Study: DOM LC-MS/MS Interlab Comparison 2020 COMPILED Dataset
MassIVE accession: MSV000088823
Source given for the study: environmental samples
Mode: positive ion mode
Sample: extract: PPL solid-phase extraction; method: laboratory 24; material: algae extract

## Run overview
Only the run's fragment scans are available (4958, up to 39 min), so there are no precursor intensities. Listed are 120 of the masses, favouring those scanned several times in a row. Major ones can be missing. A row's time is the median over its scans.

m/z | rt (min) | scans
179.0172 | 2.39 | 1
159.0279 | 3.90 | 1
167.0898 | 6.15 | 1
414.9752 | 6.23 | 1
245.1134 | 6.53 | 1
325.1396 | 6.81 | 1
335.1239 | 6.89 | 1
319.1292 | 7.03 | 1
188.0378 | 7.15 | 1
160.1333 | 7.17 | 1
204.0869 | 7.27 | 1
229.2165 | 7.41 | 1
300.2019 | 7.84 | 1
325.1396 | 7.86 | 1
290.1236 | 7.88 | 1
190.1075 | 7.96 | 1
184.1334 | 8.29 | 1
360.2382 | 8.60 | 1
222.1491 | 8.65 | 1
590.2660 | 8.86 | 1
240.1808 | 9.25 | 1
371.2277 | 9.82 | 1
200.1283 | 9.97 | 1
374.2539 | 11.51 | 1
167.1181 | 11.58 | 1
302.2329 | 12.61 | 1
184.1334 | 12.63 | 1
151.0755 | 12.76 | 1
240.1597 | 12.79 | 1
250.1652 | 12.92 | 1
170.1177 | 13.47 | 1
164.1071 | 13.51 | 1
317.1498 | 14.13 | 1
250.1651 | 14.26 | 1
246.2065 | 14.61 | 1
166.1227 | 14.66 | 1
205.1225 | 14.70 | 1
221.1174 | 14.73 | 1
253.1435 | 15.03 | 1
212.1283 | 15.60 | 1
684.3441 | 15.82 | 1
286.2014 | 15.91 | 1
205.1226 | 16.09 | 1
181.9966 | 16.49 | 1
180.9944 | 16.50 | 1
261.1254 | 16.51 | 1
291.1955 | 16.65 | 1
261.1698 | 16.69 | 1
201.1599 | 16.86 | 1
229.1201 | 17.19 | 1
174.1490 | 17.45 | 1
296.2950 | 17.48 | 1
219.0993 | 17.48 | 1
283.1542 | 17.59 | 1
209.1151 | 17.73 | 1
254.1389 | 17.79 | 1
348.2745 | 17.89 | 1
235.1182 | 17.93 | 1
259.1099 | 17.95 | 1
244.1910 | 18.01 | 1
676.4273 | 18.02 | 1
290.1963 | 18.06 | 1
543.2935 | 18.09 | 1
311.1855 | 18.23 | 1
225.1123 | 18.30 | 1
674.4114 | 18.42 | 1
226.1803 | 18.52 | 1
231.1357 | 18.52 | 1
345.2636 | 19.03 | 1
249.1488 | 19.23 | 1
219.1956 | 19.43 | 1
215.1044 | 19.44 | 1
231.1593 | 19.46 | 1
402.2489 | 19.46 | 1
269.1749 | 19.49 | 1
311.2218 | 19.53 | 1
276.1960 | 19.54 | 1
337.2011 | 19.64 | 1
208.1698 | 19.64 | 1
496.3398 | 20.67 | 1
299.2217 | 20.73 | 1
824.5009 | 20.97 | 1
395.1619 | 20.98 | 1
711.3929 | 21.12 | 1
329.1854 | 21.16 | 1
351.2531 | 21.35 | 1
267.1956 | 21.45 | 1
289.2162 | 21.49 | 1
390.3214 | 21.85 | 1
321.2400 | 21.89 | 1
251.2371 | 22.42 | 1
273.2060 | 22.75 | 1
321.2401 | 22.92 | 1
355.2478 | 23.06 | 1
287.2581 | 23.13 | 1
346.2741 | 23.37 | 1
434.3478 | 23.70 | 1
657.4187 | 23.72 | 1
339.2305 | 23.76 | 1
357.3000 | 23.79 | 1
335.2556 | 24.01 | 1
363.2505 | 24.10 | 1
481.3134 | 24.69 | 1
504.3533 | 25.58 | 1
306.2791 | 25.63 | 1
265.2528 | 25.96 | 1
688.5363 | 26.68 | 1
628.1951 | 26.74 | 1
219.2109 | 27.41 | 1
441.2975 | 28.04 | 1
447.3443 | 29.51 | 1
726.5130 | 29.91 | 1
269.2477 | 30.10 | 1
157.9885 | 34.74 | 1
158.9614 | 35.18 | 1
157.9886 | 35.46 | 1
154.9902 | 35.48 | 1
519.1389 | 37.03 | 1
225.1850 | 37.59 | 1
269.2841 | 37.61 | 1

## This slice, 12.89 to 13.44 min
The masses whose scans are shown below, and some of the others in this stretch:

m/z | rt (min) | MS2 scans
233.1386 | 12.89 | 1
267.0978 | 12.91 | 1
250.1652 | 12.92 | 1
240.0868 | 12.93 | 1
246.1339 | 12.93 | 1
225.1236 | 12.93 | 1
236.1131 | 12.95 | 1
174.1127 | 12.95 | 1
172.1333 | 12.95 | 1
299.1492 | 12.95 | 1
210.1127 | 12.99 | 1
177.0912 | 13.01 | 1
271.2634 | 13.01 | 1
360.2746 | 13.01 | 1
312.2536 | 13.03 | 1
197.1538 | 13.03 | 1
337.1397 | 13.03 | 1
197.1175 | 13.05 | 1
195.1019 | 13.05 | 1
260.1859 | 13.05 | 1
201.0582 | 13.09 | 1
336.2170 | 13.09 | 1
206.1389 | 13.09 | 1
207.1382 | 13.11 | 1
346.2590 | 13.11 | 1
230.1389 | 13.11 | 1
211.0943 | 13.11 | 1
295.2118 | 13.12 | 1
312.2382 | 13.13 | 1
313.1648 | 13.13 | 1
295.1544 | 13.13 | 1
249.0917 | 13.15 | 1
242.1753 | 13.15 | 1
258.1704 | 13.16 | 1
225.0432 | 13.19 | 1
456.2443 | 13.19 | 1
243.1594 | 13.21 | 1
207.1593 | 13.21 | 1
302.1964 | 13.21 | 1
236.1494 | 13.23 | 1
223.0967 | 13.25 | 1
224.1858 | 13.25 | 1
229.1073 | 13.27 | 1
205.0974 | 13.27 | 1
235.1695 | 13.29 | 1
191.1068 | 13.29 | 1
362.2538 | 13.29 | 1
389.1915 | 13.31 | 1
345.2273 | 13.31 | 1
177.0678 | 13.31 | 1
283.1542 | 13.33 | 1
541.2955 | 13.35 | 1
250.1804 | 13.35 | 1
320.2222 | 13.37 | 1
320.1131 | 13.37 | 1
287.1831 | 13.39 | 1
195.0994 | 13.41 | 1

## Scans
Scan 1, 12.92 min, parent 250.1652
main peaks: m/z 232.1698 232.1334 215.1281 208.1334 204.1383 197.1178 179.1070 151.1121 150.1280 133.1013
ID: Composition C11H24NO5+; not identified further. Another ion of the same compound would help confirm this.

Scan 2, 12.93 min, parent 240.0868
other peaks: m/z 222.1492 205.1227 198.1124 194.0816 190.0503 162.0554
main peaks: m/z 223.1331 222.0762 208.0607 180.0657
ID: Assigned ions: 222.0762 C11H12NO4+, 208.0607 C10H10NO4+, 190.0503 C10H8NO3+, 180.0657 C9H10NO3+, 162.0554 C9H8NO2+. Ion C11H14NO5+, likely [M+H]+ of C11H13NO5; structure open.

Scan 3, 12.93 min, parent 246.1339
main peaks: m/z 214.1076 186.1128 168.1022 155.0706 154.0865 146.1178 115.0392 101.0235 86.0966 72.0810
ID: Assigned ions: 186.1128 C9H16NO3+, 115.0392 C5H7O3+. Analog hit: 2-(3-carboxypropanoylamino)-3-methylpentanoic acid | CCC(C)C(N=C(O)CCC(=O)O)C(=O)O | [M+H]+ | delta +14.0157 | +CH2. Likely C11H19NO5, observed as [M+H]+. The formula is firmer than the structure.

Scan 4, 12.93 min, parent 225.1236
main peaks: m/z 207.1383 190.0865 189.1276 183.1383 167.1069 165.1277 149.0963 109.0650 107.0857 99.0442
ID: Composition C11H17N2O3+; not identified further. Another ion of the same compound would help confirm this.

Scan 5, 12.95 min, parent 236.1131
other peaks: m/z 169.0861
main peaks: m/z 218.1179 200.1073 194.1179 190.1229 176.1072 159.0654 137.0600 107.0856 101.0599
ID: Fragment formulas: 159.0654 C7H11O4+, 137.0600 C8H9O2+. Tentatively triacetin, CC(=O)OCC(COC(C)=O)OC(C)=O or a related isomer (C9H14O6, [M+NH4]+).

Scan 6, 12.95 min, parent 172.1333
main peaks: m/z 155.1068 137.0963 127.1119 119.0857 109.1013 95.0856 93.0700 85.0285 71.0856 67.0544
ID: Peaks explained: 155.1068 C9H15O2+, 137.0963 C9H13O+, 109.1013 C8H13+, 95.0856 C7H11+. Composition C9H18NO2+; not identified further.

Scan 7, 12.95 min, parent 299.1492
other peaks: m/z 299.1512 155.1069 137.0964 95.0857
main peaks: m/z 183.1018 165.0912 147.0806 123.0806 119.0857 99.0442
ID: Assigned ions: 183.1018 C10H15O3+, 165.0912 C10H13O2+, 123.0806 C8H11O+, 99.0442 C5H7O2+. Ion C15H23O6+, likely [M+H]+ of C15H22O6; structure open.

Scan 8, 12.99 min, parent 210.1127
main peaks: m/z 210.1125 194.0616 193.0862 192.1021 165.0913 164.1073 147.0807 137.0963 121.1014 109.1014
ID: Peaks explained: 192.1021 C11H14NO2+, 165.0913 C10H13O2+, 164.1073 C10H14NO+, 137.0963 C9H13O+. Ion C11H16NO3+, likely [M+H]+ of C11H15NO3; structure open.
Candidates for C11H15NO3 [M+H]+, with the chance of each:
CC12CCC(C(N)=O)(C(=O)C1=O)C2(C)C: 38%
CC12C(=O)NC(=O)C1(C)C1CCCC2O1 (in silico): 5%
CC12CCC(C(=O)C(=NO)C1=O)C2(C)C: 4%
3a-hydroxy-7a-propyl-4,5-dihydroisoindole-1,3-dione, CCCC12C=CCCC1(O)C(=O)NC2=O: 3%
other: 50%

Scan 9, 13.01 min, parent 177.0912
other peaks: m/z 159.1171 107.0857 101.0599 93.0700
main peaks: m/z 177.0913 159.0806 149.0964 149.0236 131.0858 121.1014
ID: Fragment formulas: 159.0806 C11H11O+, 149.0964 C10H13O+, 131.0858 C10H11+, 107.0857 C8H11+, 101.0599 C5H9O2+, 93.0700 C7H9+. Composition C11H13O2+; not identified further.

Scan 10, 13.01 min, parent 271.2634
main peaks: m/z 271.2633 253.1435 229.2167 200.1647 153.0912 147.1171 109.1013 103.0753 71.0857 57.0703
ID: Assigned product ions: 229.2167 C14H29O2+, 109.1013 C8H13+, 103.0753 C5H11O2+, 71.0857 C5H11+, 57.0703 C4H9+. Ion C17H35O2+, likely [M+H]+ of C17H34O2; structure open.

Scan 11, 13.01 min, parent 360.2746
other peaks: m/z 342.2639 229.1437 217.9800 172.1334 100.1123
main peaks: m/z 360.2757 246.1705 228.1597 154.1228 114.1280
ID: Fragment formulas: 246.1705 C12H24NO4+, 229.1437 C12H21O4+, 228.1597 C12H22NO3+, 154.1228 C9H16NO+, 114.1280 C7H16N+, 100.1123 C6H14N+. Ion C19H38NO5+, likely [M+H]+ of C19H37NO5; structure open.

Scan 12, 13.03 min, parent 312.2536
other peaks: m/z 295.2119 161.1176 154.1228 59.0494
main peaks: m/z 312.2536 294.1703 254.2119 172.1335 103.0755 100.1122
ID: Fragments: 254.2119 C15H28NO2+, 172.1335 C9H18NO2+, 154.1228 C9H16NO+, 103.0755 C5H11O2+, 100.1122 C6H14N+, 59.0494 C3H7O+. Ion formula probably C18H34NO3+.

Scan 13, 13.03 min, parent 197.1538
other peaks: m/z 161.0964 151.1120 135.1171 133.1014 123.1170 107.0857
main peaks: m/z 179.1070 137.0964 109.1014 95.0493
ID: Assigned product ions: 137.0964 C9H13O+, 109.1014 C8H13+, 95.0493 C6H7O+. Composition C12H21O2+; not identified further. Some main peaks are unassigned, so the spectrum may be mixed.

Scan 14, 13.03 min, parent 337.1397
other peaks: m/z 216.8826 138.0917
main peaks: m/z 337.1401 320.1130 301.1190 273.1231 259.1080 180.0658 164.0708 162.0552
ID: Assigned product ions: 301.1190 C16H17N2O4+, 164.0708 C9H10NO2+. Ion formula probably C16H21N2O6+.

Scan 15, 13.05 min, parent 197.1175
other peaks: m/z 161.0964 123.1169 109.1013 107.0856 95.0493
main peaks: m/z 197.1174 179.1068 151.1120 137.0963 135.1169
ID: Fragment formulas: 179.1068 C11H15O2+, 151.1120 C10H15O+, 137.0963 C9H13O+, 135.1169 C10H15+. [M+H]+ of C11H16O3; best candidate, uncertain: Loliolide, CC1(C)CC(O)CC2(C)OC(=O)C=C12.
Candidates for C11H16O3 [M+H]+, with the chance of each:
Loliolide, CC1(C)CC(O)CC2(C)OC(=O)C=C12: 68%
other: 32%

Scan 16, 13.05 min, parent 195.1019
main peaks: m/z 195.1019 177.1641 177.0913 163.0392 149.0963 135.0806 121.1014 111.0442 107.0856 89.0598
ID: Assigned product ions: 177.0913 C11H13O2+, 149.0963 C10H13O+, 135.0806 C9H11O+, 111.0442 C6H7O2+. Composition C11H15O3+; not identified further.

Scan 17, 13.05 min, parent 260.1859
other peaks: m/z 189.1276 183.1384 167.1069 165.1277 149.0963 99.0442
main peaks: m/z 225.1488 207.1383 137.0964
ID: Fragment formulas: 225.1488 C13H21O3+, 207.1383 C13H19O2+, 189.1276 C13H17O+, 137.0964 C9H13O+. Ion C13H26NO4+, likely [M+NH4]+ of C13H22O4; structure open.

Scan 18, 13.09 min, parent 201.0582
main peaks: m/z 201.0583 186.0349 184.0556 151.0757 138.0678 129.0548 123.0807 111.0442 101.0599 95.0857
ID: Ion formula probably C9H13O3S+. This spectrum alone may not be enough to confirm it.
Candidates for C9H12O3S [M+H]+, with the chance of each:
1,4-dimethoxy-2-methylsulfinylbenzene, COc1ccc(OC)c(S(C)=O)c1: 5%
1,2-dimethoxy-4-methylsulfinylbenzene, COc1ccc(S(C)=O)cc1OC: 5%
other: 90%

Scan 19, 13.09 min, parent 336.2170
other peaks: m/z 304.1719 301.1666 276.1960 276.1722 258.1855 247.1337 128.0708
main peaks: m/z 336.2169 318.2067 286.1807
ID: Peaks explained: 318.2067 C19H28NO3+, 286.1807 C18H24NO2+, 128.0708 C6H10NO2+. Composition C19H30NO4+; not identified further.

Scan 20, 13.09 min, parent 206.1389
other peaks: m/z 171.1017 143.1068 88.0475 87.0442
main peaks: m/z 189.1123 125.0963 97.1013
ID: Assigned product ions: 189.1123 C9H17O4+, 171.1017 C9H15O3+, 125.0963 C8H13O+, 97.1013 C7H13+. Likely Azelaic acid, O=C(O)CCCCCCCC(=O)O (C9H16O4, [M+NH4]+). Class: Fatty Acyls.
Candidates for C9H16O4 [M+NH4]+, with the chance of each:
Azelaic acid, O=C(O)CCCCCCCC(=O)O: 90%
other: 10%

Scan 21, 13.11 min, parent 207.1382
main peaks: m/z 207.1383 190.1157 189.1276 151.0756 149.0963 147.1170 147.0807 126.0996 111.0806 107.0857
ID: Peaks explained: 189.1276 C13H17O+, 151.0756 C9H11O2+, 149.0963 C10H13O+. Ion C13H19O2+, likely [M+H]+ of C13H18O2; structure open.

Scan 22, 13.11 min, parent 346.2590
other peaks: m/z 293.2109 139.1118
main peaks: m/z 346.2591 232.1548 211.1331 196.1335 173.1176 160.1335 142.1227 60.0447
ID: Fragment formulas: 232.1548 C11H22NO4+, 173.1176 C9H17O3+, 160.1335 C8H18NO2+, 60.0447 C2H6NO+. Best formula C18H35NO5 as [M+H]+; not identified further.

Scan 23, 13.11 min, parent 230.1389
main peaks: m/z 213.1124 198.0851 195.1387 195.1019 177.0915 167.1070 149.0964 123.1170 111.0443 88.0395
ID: Fragments: 213.1124 C11H17O4+, 195.1019 C11H15O3+, 177.0915 C11H13O2+, 167.1070 C10H15O2+. Composition C11H20NO4+; not identified further.

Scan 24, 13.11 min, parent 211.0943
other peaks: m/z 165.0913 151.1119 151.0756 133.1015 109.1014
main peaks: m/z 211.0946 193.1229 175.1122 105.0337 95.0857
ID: Comes out with scan 20, and the two masses fit one molecule, C9H16O4, as [M+NH4]+ there and [M+Na]+ here. So this ion is probably C9H16NaO4+.

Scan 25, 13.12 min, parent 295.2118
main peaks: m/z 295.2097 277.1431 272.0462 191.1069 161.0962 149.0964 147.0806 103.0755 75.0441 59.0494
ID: Peaks explained: 149.0964 C10H13O+, 103.0755 C5H11O2+, 59.0494 C3H7O+. Ion C14H31O6+, likely [M+H]+ of C14H30O6; structure open.

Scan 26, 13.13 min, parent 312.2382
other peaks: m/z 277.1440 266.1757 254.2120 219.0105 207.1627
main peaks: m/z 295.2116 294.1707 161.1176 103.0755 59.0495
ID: Elutes with scan 25, and together they fit one molecule, C14H30O6, as [M+H]+ there and [M+NH4]+ here. That would make the ion C14H34NO6+.

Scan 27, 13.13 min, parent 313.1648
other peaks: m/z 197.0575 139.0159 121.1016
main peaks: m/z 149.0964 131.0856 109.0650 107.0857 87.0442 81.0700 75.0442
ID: Fragment formulas: 149.0964 C10H13O+, 109.0650 C7H9O+, 107.0857 C8H11+, 75.0442 C3H7O2+. Composition C16H25O6+; not identified further.

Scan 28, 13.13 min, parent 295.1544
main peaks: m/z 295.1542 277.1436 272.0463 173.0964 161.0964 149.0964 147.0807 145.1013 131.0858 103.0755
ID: Fragments: 161.0964 C11H13O+, 149.0964 C10H13O+, 147.0807 C10H11O+, 103.0755 C5H11O2+. Ion C16H23O5+, likely [M+H]+ of C16H22O5; structure open.

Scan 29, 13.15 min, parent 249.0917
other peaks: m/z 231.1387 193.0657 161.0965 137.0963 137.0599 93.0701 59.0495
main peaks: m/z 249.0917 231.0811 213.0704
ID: Assigned product ions: 231.0811 C17H11O+, 213.0704 C17H9+, 193.0657 C14H9O+. Ion formula probably C17H13O2+.

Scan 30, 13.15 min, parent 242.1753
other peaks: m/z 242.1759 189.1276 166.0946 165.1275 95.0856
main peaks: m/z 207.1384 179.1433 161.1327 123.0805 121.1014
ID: Assigned product ions: 207.1384 C13H19O2+, 179.1433 C12H19O+, 161.1327 C12H17+, 123.0805 C8H11O+. Composition C13H24NO3+; not identified further.

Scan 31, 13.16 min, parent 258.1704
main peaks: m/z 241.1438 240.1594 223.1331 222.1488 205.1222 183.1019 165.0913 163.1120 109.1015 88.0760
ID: Assigned product ions: 183.1019 C10H15O3+, 165.0913 C10H13O2+. Composition C13H24NO4+; not identified further.

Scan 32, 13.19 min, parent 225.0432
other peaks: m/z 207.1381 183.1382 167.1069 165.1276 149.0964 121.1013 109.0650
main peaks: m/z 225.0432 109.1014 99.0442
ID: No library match. Formula: undetermined. Small ions: 109.0650 C7H9O+, 99.0442 C5H7O2+.

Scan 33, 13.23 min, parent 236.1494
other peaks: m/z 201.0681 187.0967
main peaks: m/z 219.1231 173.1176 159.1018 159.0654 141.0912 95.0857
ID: Assigned ions: 219.1231 C10H19O5+, 173.1176 C9H17O3+, 159.1018 C8H15O3+, 159.0654 C7H11O4+, 141.0912 C8H13O2+, 95.0857 C7H11+. Composition C10H22NO5+; not identified further.

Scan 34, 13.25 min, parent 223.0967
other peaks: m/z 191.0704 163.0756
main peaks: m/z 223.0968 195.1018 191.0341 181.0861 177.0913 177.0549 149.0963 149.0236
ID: Peaks explained: 195.1018 C11H15O3+, 177.0913 C11H13O2+, 177.0549 C10H9O3+, 149.0236 C8H5O3+. Likely Diethyl phthalate, CCOC(=O)c1ccccc1C(=O)OCC (C12H14O4, [M+H]+).
Candidates for C12H14O4 [M+H]+, with the chance of each:
Diethyl phthalate, CCOC(=O)c1ccccc1C(=O)OCC: 77%
other: 23%

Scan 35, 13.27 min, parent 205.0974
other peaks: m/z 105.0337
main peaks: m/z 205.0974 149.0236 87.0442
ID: Assigned ions: 105.0337 C7H5O+, 87.0442 C4H7O2+. Ion C11H13N2O2+, likely [M+H]+ of C11H12N2O2; structure open.

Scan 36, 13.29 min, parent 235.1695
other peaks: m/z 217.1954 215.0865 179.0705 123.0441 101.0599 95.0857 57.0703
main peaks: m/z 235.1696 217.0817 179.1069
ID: Fragment formulas: 179.1069 C11H15O2+, 101.0599 C5H9O2+. Composition C15H23O2+; not identified further.

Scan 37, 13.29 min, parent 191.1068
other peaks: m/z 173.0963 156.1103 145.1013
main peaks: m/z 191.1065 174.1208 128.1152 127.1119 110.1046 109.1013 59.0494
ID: Composition C12H15O2+; not identified further. May be an in-source fragment. Some main peaks are unassigned, so the spectrum may be mixed.

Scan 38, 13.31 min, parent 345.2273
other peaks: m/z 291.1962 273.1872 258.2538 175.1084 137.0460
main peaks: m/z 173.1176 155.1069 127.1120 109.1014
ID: Assigned ions: 127.1120 C8H15O+, 109.1014 C8H13+. Ion formula probably C18H33O6+.

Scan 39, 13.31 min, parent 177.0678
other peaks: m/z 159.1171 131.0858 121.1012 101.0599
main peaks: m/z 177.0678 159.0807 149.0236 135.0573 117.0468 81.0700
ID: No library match. Formula: undetermined. Neutral losses: C2H2O to 135.0573, C2H4O2 to 117.0468. Small ions: 101.0599 C5H9O2+, 81.0700 C6H9+.

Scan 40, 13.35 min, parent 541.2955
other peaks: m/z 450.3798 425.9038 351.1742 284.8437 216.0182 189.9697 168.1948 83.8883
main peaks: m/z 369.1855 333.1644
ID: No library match. Ranked ion formulas (unconfirmed): C35H41O5+ 0.56. Top candidate: [M+H]+ of C35H40O5. Under C35H41O5+: assigned product ions: 369.1855 C26H25O2+, 351.1742 C26H23O+, 333.1644 C26H21+.

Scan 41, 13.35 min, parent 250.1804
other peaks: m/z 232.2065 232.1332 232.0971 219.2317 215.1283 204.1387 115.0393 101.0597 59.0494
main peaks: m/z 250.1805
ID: Peaks explained: 204.1387 C13H18NO+, 101.0597 C5H9O2+. Ion formula probably C15H24NO2+.

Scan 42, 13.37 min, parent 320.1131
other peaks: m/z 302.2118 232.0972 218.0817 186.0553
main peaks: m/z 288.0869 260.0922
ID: Assigned ions: 288.0869 C15H14NO5+, 260.0922 C14H14NO4+, 232.0972 C13H14NO3+, 186.0553 C11H8NO2+. Ion C16H18NO6+, likely [M+H]+ of C16H17NO6; structure open.

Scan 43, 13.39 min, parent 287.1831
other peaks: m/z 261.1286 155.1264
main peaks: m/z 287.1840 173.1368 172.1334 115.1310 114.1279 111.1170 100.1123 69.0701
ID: Composition C13H28NaO5+; not identified further. Another ion of the same compound would help confirm this.

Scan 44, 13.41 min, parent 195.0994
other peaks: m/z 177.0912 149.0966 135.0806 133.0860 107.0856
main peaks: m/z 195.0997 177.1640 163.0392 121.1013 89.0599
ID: Composition C9H16NaO3+; not identified further. Another ion of the same compound would help confirm this.

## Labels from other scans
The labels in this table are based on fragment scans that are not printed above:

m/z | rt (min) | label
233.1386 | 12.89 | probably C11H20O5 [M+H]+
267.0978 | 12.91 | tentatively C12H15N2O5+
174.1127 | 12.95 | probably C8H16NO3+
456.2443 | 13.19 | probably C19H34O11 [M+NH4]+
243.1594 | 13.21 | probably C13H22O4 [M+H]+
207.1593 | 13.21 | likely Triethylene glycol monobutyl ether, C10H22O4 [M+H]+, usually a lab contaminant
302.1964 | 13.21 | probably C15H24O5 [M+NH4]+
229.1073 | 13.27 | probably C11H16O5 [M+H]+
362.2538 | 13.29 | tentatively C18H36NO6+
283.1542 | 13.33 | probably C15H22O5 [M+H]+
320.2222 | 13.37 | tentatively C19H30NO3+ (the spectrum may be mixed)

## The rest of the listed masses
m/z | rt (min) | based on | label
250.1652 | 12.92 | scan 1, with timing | probably [M+NH4]+ of the molecule that gives 233.1386 (C11H20O5)
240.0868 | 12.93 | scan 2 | probably C11H13NO5 [M+H]+
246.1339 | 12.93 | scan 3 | probably C11H19NO5 [M+H]+
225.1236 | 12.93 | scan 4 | probably C11H17N2O3+
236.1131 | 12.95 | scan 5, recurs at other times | tentatively triacetin or an isomer, C9H14O6 [M+NH4]+ (perhaps background, or a peak's tail)
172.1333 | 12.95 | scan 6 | C9H18NO2+
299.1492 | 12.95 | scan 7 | probably C15H22O6 [M+H]+
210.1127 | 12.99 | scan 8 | probably C11H15NO3 [M+H]+
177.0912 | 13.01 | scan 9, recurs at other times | probably C11H13O2+ (perhaps background, or a peak's tail)
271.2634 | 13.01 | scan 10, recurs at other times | probably C17H34O2 [M+H]+ (perhaps background, or a peak's tail)
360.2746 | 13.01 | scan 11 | probably C19H37NO5 [M+H]+
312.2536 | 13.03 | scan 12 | tentatively C18H34NO3+
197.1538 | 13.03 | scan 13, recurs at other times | probably C12H21O2+ (the spectrum may be mixed) (perhaps background, or a peak's tail)
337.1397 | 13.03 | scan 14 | tentatively C16H21N2O6+
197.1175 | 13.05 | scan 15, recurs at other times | tentatively Loliolide, C11H16O3 [M+H]+ (perhaps background, or a peak's tail)
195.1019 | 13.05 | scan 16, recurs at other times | C11H15O3+ (perhaps background, or a peak's tail)
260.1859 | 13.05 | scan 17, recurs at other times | probably C13H22O4 [M+NH4]+ (perhaps background, or a peak's tail)
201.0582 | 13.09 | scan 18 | tentatively C9H13O3S+
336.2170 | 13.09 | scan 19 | C19H30NO4+
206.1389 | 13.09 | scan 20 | likely Azelaic acid, C9H16O4 [M+NH4]+
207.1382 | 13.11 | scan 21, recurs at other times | probably C13H18O2 [M+H]+ (perhaps background, or a peak's tail)
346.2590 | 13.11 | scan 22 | probably C18H35NO5 [M+H]+
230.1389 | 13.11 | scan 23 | C11H20NO4+
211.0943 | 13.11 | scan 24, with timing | probably [M+Na]+ of the molecule that gives 206.1389 (likely Azelaic acid)
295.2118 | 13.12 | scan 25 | probably C14H30O6 [M+H]+
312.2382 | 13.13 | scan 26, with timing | probably [M+NH4]+ of the molecule that gives 295.2118 (C14H30O6)
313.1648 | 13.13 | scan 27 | C16H25O6+
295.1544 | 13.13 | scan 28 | probably C16H22O5 [M+H]+
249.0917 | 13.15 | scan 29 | tentatively C17H13O2+
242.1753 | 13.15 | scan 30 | C13H24NO3+
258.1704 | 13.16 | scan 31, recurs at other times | C13H24NO4+ (perhaps background, or a peak's tail)
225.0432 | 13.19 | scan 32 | no label
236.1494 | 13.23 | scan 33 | C10H22NO5+
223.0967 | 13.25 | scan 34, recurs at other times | likely Diethyl phthalate, C12H14O4 [M+H]+, usually a lab contaminant (perhaps background, or a peak's tail)
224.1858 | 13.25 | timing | probably [M+NH4]+ of the molecule that gives 207.1593 (likely Triethylene glycol monobutyl ether), usually a lab contaminant
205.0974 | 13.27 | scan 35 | probably C11H12N2O2 [M+H]+
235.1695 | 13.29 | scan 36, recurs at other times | probably C15H23O2+ (perhaps background, or a peak's tail)
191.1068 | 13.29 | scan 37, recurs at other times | probably C12H15O2+ (the spectrum may be mixed) (perhaps background, or a peak's tail)
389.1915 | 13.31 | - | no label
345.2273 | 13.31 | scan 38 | tentatively C18H33O6+
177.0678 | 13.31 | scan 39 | no label
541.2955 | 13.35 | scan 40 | no label
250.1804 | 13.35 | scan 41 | tentatively C15H24NO2+
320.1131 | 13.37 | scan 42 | probably C16H17NO6 [M+H]+
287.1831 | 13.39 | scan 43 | probably C13H28NaO5+
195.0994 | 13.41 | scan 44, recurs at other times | probably C9H16NaO3+ (perhaps background, or a peak's tail)

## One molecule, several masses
- At 12.89 min, 2 masses probably come from one molecule, C11H20O5: 233.1386 [M+H]+ and 250.1652 [M+NH4]+.
- At 13.09 min, 2 masses probably come from one molecule, likely Azelaic acid (C9H16O4): 206.1389 [M+NH4]+ and 211.0943 [M+Na]+.
- At 13.12 min, 2 masses probably come from one molecule, C14H30O6: 295.2118 [M+H]+ and 312.2382 [M+NH4]+.
- At 13.21 min, 2 masses probably come from one molecule, likely Triethylene glycol monobutyl ether (C10H22O4), usually a lab contaminant: 207.1593 [M+H]+ and 224.1858 [M+NH4]+.